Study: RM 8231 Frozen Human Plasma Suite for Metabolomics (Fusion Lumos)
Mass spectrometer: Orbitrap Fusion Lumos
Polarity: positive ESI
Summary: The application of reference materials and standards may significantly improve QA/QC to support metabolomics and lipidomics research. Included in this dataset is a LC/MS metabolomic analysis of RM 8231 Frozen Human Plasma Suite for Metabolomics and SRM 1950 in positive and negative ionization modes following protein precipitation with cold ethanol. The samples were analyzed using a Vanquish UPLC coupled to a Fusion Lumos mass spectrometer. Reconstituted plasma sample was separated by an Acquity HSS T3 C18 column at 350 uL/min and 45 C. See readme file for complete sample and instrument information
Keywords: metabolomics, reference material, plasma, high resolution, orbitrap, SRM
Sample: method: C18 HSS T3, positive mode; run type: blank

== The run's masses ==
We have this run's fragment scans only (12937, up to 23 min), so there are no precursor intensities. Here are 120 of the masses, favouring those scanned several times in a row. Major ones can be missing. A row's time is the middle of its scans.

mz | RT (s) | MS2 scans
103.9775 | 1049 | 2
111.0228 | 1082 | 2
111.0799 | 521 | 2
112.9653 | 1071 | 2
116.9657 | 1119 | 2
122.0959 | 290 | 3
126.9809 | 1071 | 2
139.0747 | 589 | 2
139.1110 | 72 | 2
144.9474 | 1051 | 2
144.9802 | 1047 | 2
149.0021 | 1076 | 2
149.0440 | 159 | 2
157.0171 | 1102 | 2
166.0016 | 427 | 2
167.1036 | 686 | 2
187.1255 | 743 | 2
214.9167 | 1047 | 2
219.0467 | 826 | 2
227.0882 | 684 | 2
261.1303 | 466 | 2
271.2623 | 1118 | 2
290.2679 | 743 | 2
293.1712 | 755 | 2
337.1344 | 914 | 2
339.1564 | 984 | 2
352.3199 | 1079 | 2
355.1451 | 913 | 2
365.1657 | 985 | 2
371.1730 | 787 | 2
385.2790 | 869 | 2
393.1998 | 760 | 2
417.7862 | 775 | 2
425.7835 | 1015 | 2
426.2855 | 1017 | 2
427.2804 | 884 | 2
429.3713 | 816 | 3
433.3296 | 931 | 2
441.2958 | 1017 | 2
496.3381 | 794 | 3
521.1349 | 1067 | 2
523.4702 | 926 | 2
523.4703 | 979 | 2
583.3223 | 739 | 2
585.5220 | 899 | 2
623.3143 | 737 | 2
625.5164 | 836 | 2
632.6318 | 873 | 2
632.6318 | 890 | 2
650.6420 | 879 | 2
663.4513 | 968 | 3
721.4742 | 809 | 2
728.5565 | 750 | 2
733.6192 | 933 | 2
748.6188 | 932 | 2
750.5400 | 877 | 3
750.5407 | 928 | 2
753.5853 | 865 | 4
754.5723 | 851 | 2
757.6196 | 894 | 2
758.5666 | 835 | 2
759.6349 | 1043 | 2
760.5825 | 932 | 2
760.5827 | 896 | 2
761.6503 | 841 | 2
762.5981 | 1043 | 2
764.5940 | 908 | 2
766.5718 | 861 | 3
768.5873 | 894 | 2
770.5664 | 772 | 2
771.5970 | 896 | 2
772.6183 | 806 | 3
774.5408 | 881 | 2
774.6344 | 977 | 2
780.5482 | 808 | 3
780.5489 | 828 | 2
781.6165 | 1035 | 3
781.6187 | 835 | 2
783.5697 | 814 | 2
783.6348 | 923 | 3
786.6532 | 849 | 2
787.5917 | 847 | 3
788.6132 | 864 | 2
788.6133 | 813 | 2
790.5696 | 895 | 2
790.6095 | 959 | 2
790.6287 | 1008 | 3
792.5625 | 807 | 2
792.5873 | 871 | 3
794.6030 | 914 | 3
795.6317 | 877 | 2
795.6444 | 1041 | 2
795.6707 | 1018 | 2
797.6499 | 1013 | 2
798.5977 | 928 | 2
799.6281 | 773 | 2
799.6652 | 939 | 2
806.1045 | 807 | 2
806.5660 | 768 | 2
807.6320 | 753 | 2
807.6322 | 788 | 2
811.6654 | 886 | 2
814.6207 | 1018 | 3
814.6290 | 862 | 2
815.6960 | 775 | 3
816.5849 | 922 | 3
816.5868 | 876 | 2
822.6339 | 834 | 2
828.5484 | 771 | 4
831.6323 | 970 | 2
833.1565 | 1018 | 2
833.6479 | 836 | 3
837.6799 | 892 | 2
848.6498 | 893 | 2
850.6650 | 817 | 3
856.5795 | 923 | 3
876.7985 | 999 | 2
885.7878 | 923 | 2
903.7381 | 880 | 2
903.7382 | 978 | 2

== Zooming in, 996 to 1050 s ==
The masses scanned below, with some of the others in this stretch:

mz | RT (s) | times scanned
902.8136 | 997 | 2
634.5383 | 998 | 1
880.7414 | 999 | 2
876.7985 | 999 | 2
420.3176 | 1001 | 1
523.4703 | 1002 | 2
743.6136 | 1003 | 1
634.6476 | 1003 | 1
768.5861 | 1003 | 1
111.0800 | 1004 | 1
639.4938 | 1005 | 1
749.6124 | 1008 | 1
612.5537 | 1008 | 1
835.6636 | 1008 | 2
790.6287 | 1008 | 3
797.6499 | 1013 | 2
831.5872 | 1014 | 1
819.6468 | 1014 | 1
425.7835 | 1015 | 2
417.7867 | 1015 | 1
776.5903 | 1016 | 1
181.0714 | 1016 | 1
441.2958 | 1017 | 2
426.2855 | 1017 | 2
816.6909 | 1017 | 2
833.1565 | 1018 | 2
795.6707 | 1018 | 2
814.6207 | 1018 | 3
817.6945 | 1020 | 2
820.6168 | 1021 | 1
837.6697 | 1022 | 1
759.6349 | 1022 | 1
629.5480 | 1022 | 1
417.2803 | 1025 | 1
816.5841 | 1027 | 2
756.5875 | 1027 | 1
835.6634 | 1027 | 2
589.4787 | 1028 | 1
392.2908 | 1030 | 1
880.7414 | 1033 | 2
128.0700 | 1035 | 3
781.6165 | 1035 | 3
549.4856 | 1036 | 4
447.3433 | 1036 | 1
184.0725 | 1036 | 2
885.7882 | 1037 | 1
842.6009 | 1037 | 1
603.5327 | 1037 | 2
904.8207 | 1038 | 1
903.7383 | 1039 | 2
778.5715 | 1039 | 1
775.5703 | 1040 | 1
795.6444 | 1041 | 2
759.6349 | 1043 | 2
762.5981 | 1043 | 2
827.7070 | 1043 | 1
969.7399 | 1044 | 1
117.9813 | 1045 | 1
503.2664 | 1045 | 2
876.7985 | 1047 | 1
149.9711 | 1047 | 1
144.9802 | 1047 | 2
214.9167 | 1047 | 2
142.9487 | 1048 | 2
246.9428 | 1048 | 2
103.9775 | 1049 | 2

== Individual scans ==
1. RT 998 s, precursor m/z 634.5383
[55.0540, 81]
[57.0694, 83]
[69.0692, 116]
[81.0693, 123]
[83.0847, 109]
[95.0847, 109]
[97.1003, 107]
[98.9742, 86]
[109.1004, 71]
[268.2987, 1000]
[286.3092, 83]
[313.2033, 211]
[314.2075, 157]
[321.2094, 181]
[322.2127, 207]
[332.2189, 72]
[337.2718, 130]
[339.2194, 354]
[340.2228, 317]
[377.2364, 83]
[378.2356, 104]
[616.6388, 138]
Best ion formula, uncertain: C39H72NO5+.
Peak assignments:
55.0540: C4H7+
57.0694: C4H9+
69.0692: C5H9+
81.0693: C6H9+
83.0847: C6H11+
95.0847: C7H11+
97.1003: C7H13+
109.1004: C8H13+
268.2987: C18H38N+
286.3092: C18H40NO+
332.2189: C20H30NO3+
337.2718: C21H37O3+
340.2228: C19H32O5+•

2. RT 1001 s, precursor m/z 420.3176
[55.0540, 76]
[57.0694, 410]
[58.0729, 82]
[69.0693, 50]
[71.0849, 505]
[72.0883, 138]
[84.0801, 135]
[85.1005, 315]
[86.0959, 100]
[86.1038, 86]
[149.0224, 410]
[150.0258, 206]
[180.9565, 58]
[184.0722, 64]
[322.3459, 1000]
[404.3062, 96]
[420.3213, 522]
Fragments with one fitting formula: 86.0959 C5H12N+, 85.1005 C6H13+, 84.0801 C5H10N+, 71.0849 C5H11+, 69.0693 C5H9+, 57.0694 C4H9+, 55.0540 C4H7+.

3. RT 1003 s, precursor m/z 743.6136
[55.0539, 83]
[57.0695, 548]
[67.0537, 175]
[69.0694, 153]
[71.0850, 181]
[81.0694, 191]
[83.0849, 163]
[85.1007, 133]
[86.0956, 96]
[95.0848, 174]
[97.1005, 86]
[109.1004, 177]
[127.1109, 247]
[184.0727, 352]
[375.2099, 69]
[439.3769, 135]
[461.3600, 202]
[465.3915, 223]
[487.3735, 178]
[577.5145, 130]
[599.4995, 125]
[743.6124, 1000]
Fragments with one fitting formula: 127.1109 C8H15O+, 109.1004 C8H13+, 97.1005 C7H13+, 95.0848 C7H11+, 86.0956 C5H12N+, 85.1007 C6H13+, 83.0849 C6H11+, 81.0694 C6H9+, 71.0850 C5H11+, 69.0694 C5H9+, 67.0537 C5H7+, 57.0695 C4H9+, 55.0539 C4H7+.

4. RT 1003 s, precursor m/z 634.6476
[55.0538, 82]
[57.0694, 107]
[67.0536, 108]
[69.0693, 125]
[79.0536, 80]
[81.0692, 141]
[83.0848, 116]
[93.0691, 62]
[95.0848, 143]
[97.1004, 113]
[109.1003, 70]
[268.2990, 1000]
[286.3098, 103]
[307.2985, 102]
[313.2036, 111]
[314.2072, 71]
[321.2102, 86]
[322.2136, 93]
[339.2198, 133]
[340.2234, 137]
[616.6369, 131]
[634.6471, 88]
Best ion formula, uncertain: C42H84NO2+.

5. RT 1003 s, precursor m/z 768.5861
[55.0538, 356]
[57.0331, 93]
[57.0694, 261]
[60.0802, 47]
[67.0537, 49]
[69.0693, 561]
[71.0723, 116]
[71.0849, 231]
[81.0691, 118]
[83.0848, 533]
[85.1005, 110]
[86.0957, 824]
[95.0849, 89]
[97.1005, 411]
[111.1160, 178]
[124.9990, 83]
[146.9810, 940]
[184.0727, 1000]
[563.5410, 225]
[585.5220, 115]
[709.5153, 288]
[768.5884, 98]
Likely the lipid PC O-36:4 (C44H82NO7P, [M+H]+). This scan alone may not settle the call.
Peak assignments:
55.0538: C4H7+
57.0331: C3H5O+
57.0694: C4H9+
60.0802: C3H10N+
67.0537: C5H7+
69.0693: C5H9+
71.0849: C5H11+
81.0691: C6H9+
83.0848: C6H11+
85.1005: C6H13+
86.0957: C5H12N+
95.0849: C7H11+
97.1005: C7H13+
111.1160: C8H15+
124.9990: C2H6O4P+
184.0727: C5H15NO4P+
768.5884: precursor

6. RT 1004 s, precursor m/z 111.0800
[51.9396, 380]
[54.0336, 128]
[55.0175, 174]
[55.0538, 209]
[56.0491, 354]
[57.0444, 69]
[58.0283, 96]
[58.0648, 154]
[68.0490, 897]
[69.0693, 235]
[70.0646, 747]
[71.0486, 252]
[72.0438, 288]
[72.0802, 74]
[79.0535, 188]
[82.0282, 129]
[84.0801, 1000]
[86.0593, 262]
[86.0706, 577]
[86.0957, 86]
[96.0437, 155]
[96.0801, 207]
Precursor loses CH4O to 79.0535, C2H2O to 69.0693, C4H8 to 55.0175. Fragments with one fitting formula: 79.0535 C6H7+, 71.0486 C4H7O+, 70.0646 C4H8N+, 69.0693 C5H9+, 68.0490 C4H6N+, 57.0444 C2H5N2+, 56.0491 C3H6N+, 55.0538 C4H7+, 55.0175 C3H3O+, 54.0336 C3H4N+. Possible markers: 70.0646 (proline immonium).

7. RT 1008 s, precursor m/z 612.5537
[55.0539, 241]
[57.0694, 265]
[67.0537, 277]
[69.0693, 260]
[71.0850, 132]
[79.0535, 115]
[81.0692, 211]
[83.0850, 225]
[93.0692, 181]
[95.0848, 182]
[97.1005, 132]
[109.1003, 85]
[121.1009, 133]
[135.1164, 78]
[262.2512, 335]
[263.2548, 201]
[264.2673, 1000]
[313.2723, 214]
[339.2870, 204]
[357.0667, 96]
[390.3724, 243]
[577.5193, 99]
Best ion formula, uncertain: C37H74NO5+. Class: Glycerolipids.
Peak assignments:
55.0539: C4H7+
57.0694: C4H9+
67.0537: C5H7+
69.0693: C5H9+
71.0850: C5H11+
79.0535: C6H7+
81.0692: C6H9+
83.0850: C6H11+
93.0692: C7H9+
95.0848: C7H11+
97.1005: C7H13+
109.1003: C8H13+
121.1009: C9H13+
135.1164: C10H15+
262.2512: C18H32N+
264.2673: C18H34N+
313.2723: C19H37O3+
339.2870: C21H39O3+

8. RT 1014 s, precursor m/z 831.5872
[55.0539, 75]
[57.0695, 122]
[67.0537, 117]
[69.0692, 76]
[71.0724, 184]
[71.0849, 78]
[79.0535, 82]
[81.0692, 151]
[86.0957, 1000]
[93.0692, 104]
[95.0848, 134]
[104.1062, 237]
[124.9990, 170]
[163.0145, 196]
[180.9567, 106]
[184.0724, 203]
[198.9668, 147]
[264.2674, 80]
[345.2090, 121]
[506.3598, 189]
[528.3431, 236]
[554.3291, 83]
Fragments with one fitting formula: 104.1062 C5H14NO+, 95.0848 C7H11+, 93.0692 C7H9+, 86.0957 C5H12N+, 81.0692 C6H9+, 79.0535 C6H7+, 71.0849 C5H11+, 69.0692 C5H9+, 67.0537 C5H7+, 57.0695 C4H9+, 55.0539 C4H7+. Possible markers: 104.1062 (choline).

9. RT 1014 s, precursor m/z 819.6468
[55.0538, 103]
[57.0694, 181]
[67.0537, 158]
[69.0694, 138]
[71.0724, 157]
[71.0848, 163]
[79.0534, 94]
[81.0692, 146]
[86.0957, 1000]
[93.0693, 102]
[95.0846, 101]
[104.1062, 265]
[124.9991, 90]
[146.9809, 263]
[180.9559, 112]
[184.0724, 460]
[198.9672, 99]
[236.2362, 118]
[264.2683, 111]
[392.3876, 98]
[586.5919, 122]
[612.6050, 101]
Fragments with one fitting formula: 104.1062 C5H14NO+, 95.0846 C7H11+, 93.0693 C7H9+, 86.0957 C5H12N+, 81.0692 C6H9+, 79.0534 C6H7+, 71.0848 C5H11+, 69.0694 C5H9+, 67.0537 C5H7+, 57.0694 C4H9+, 55.0538 C4H7+. Possible markers: 104.1062 (choline).

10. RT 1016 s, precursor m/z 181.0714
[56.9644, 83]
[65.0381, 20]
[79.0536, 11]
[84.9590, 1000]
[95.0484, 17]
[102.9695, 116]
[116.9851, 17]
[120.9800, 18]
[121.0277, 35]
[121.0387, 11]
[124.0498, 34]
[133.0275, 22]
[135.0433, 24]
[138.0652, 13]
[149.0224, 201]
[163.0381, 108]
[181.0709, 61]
Best ion formula, uncertain: C7H9N4O2+. This spectrum alone may not be enough to confirm it. Much of the strong signal is not assigned to this ion.

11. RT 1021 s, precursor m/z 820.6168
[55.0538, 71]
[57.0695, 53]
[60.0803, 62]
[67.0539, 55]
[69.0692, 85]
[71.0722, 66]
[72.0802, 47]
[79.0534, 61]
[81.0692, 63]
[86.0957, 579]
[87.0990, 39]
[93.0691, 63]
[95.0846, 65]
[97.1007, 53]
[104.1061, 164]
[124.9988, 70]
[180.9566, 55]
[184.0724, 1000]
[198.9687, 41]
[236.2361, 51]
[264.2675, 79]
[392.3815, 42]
Likely the lipid PC O-40:6 (C48H86NO7P, [M+H]+).
Peak assignments:
55.0538: C4H7+
57.0695: C4H9+
60.0803: C3H10N+
67.0539: C5H7+
69.0692: C5H9+
72.0802: C4H10N+
79.0534: C6H7+
81.0692: C6H9+
86.0957: C5H12N+
93.0691: C7H9+
95.0846: C7H11+
97.1007: C7H13+
104.1061: C5H14NO+
124.9988: C2H6O4P+
184.0724: C5H15NO4P+
236.2361: C16H30N+
264.2675: C18H34N+

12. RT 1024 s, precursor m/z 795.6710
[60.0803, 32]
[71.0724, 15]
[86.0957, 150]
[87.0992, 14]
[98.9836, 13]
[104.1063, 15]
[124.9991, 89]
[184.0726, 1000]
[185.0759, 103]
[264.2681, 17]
Tentatively the lipid SM 42:2;O2 (C47H93N2O6P, [M+H-H2O]+). This ion alone may not settle the call.
Peak assignments:
86.0957: C5H12N+
124.9991: C2H6O4P+
184.0726: C5H15NO4P+

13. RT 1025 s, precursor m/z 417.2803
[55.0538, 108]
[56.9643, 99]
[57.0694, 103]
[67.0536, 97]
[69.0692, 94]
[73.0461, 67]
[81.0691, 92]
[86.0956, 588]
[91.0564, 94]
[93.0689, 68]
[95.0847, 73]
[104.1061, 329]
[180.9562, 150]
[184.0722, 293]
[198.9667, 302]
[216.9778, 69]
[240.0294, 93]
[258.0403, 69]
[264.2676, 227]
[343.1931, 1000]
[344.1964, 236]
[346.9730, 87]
Fragments with one fitting formula: 104.1061 C5H14NO+, 95.0847 C7H11+, 93.0689 C7H9+, 86.0956 C5H12N+, 81.0691 C6H9+, 69.0692 C5H9+, 67.0536 C5H7+, 57.0694 C4H9+, 55.0538 C4H7+. Possible markers: 104.1061 (choline).

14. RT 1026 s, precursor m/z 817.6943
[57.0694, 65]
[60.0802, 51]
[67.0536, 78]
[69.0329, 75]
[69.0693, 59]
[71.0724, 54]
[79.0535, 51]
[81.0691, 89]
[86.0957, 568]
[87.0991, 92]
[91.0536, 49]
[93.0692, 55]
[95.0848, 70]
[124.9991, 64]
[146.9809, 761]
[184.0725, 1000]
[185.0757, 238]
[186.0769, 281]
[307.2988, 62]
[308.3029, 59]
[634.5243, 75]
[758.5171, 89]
Fragments with one fitting formula: 95.0848 C7H11+, 93.0692 C7H9+, 86.0957 C5H12N+, 81.0691 C6H9+, 79.0535 C6H7+, 69.0693 C5H9+, 69.0329 C4H5O+, 67.0536 C5H7+, 60.0802 C3H10N+, 57.0694 C4H9+.

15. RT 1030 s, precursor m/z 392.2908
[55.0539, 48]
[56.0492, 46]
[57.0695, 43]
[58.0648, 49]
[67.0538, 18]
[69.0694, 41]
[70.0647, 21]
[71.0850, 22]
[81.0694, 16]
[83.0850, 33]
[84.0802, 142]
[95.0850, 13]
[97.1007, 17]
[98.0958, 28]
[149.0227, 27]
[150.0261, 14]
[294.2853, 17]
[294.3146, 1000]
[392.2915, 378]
The ion is C20H43NO4P+.

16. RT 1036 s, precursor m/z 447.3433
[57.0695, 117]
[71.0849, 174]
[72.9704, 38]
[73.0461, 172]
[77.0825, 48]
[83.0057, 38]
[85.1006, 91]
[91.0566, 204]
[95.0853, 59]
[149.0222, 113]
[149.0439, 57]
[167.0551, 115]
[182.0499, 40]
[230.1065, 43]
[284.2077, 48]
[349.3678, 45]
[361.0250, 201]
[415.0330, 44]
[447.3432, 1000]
The ion is C26H48NaO4+.

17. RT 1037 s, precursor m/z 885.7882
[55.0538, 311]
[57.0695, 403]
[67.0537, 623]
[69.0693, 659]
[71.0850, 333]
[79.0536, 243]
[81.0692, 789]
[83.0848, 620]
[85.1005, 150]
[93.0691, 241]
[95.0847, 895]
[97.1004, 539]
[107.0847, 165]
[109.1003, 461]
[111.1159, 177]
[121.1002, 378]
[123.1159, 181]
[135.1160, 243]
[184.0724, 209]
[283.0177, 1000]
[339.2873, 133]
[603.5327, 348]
The ion is C57H105O6+. Class: Glycerolipids.
Peak assignments:
55.0538: C4H7+
57.0695: C4H9+
67.0537: C5H7+
69.0693: C5H9+
71.0850: C5H11+
79.0536: C6H7+
81.0692: C6H9+
83.0848: C6H11+
85.1005: C6H13+
93.0691: C7H9+
95.0847: C7H11+
97.1004: C7H13+
107.0847: C8H11+
109.1003: C8H13+
111.1159: C8H15+
121.1002: C9H13+
123.1159: C9H15+
135.1160: C10H15+
339.2873: C21H39O3+

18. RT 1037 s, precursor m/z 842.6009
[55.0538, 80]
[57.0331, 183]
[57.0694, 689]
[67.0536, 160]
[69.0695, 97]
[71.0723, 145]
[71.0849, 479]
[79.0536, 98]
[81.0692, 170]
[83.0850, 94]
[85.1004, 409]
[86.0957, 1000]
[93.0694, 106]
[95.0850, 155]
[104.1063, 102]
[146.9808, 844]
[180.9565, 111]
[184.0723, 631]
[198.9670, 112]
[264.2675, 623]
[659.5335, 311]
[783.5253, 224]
Precursor loses C3H9N to 783.5253. Fragments with one fitting formula: 104.1063 C5H14NO+, 95.0850 C7H11+, 93.0694 C7H9+, 86.0957 C5H12N+, 85.1004 C6H13+, 83.0850 C6H11+, 81.0692 C6H9+, 79.0536 C6H7+, 71.0849 C5H11+, 69.0695 C5H9+, 67.0536 C5H7+, 57.0694 C4H9+, 57.0331 C3H5O+, 55.0538 C4H7+.

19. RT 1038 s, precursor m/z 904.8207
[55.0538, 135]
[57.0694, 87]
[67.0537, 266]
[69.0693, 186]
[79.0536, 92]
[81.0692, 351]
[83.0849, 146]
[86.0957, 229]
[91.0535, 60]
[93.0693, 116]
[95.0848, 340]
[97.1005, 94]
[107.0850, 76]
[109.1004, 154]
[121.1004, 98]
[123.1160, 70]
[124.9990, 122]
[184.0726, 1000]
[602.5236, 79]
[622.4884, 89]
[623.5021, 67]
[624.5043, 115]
Fragments with one fitting formula: 123.1160 C9H15+, 121.1004 C9H13+, 109.1004 C8H13+, 107.0850 C8H11+, 97.1005 C7H13+, 95.0848 C7H11+, 93.0693 C7H9+, 91.0535 C7H7+, 86.0957 C5H12N+, 83.0849 C6H11+, 81.0692 C6H9+, 79.0536 C6H7+, 69.0693 C5H9+, 67.0537 C5H7+, 57.0694 C4H9+, 55.0538 C4H7+.

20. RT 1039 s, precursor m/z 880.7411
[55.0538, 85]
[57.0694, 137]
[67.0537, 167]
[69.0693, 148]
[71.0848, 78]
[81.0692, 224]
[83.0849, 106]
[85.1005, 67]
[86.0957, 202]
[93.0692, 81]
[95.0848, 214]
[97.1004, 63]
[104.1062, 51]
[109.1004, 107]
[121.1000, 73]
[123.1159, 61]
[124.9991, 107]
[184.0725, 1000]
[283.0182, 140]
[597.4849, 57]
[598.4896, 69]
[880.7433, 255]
Fragments with one fitting formula: 123.1159 C9H15+, 121.1000 C9H13+, 109.1004 C8H13+, 104.1062 C5H14NO+, 97.1004 C7H13+, 95.0848 C7H11+, 93.0692 C7H9+, 86.0957 C5H12N+, 85.1005 C6H13+, 83.0849 C6H11+, 81.0692 C6H9+, 71.0848 C5H11+, 69.0693 C5H9+, 67.0537 C5H7+, 57.0694 C4H9+, 55.0538 C4H7+.

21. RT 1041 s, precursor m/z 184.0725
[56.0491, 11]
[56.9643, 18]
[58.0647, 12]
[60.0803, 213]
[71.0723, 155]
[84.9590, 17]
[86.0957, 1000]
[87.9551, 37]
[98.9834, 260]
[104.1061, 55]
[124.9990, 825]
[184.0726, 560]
The ion is C5H15NO4P+.
Peak assignments:
60.0803: C3H10N+ (C2H5O4P lost)
86.0957: C5H12N+ (H3PO4 lost)
98.9834: H4O4P+ (C5H11N lost)
104.1061: C5H14NO+ (HPO3 lost)
124.9990: C2H6O4P+ (C3H9N lost)
184.0726: precursor

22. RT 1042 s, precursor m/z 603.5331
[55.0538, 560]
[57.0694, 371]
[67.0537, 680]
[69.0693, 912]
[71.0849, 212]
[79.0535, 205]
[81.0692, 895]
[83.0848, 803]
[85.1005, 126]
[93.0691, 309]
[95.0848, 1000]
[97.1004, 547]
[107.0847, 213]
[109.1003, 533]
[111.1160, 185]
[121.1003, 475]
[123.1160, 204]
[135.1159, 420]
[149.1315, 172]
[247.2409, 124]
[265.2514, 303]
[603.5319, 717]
The ion is C39H71O4+. Class: Glycerolipids.
Peak assignments:
55.0538: C4H7+
57.0694: C4H9+
67.0537: C5H7+
69.0693: C5H9+
71.0849: C5H11+
79.0535: C6H7+
81.0692: C6H9+
83.0848: C6H11+
85.1005: C6H13+
93.0691: C7H9+
95.0848: C7H11+
97.1004: C7H13+
107.0847: C8H11+
109.1003: C8H13+
111.1160: C8H15+
121.1003: C9H13+
123.1160: C9H15+
135.1159: C10H15+
149.1315: C11H17+
247.2409: C18H31+
265.2514: C18H33O+
603.5319: precursor

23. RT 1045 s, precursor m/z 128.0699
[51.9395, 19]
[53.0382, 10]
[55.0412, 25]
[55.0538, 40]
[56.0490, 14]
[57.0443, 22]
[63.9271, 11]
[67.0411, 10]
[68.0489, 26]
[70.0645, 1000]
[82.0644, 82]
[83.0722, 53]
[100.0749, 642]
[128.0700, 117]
The ion is C6H10NO2+.
Possible structures for C6H9NO2 [M+H]+ (probability):
5,6,7,7a-tetrahydro-3H-pyrrolo[1,2-c][1,3]oxazol-1-one, O=C1OCN2CCCC12 (0.21)
other (0.79)
Peak assignments:
55.0538: C4H7+ (C2H3NO2 lost)
70.0645: C4H8N+ (C2H2O2 lost)
82.0644: C5H8N+ (CH2O2 lost)
100.0749: C5H10NO+ (CO lost)
128.0700: precursor

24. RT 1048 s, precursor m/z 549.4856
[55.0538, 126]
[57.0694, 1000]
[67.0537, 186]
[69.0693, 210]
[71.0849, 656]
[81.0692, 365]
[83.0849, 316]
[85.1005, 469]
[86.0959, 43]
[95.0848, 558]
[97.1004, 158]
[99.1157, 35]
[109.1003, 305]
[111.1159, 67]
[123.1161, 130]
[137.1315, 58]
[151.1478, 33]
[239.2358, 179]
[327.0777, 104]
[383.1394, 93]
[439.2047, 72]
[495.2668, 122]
The ion is C35H65O4+.
Peak assignments:
55.0538: C4H7+
57.0694: C4H9+
67.0537: C5H7+
69.0693: C5H9+
71.0849: C5H11+
81.0692: C6H9+
83.0849: C6H11+
85.1005: C6H13+
95.0848: C7H11+
97.1004: C7H13+
109.1003: C8H13+
111.1159: C8H15+
123.1161: C9H15+
137.1315: C10H17+
239.2358: C16H31O+

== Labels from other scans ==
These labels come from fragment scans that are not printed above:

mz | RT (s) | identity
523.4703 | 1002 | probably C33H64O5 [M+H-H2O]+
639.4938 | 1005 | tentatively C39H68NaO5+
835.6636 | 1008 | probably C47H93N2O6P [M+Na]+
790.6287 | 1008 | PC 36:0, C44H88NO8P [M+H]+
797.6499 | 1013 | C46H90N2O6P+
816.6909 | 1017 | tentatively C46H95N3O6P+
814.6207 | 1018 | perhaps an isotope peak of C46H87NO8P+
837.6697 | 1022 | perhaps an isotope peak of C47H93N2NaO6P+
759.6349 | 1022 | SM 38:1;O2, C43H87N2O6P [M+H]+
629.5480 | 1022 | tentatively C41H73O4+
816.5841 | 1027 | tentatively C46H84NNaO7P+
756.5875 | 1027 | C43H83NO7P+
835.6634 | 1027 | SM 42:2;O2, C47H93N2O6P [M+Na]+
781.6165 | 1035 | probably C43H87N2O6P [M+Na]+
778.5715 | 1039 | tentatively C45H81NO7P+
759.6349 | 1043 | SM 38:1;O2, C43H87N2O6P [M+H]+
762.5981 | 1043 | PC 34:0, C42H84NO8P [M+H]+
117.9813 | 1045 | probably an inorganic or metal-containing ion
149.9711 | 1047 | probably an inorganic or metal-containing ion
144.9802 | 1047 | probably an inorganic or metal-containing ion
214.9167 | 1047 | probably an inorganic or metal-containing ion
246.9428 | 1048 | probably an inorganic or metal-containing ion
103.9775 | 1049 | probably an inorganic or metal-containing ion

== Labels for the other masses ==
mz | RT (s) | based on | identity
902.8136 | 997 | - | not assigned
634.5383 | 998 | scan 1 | tentatively C39H72NO5+
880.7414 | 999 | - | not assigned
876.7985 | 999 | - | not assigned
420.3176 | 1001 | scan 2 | not assigned
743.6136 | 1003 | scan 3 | not assigned
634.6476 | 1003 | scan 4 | tentatively C42H84NO2+
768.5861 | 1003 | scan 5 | likely PC O-36:4, C44H82NO7P [M+H]+
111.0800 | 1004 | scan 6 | not assigned
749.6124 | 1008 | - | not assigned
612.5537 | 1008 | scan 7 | tentatively C37H74NO5+
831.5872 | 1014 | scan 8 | not assigned
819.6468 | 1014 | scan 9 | not assigned
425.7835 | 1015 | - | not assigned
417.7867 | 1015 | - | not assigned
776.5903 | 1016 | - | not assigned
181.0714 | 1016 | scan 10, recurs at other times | tentatively C7H9N4O2+ (the spectrum may be mixed) (perhaps background, or a peak's tail)
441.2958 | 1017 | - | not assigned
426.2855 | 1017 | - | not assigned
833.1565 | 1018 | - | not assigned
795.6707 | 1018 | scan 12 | tentatively SM 42:2;O2, C47H93N2O6P [M+H-H2O]+
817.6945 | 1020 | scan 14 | not assigned
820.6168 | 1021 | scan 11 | likely PC O-40:6, C48H86NO7P [M+H]+
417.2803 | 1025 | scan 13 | not assigned
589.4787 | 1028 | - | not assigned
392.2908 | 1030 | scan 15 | probably C20H43NO4P+
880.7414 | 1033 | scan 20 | not assigned
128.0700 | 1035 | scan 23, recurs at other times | C6H10NO2+ (perhaps background, or a peak's tail)
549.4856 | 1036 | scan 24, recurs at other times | C35H65O4+ (perhaps background, or a peak's tail)
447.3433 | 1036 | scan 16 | probably C26H48NaO4+
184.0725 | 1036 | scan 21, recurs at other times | C5H15NO4P+ (perhaps background, or a peak's tail)
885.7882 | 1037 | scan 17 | C57H105O6+
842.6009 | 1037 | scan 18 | not assigned
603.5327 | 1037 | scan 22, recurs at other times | C39H71O4+ (perhaps background, or a peak's tail)
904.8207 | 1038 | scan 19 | not assigned
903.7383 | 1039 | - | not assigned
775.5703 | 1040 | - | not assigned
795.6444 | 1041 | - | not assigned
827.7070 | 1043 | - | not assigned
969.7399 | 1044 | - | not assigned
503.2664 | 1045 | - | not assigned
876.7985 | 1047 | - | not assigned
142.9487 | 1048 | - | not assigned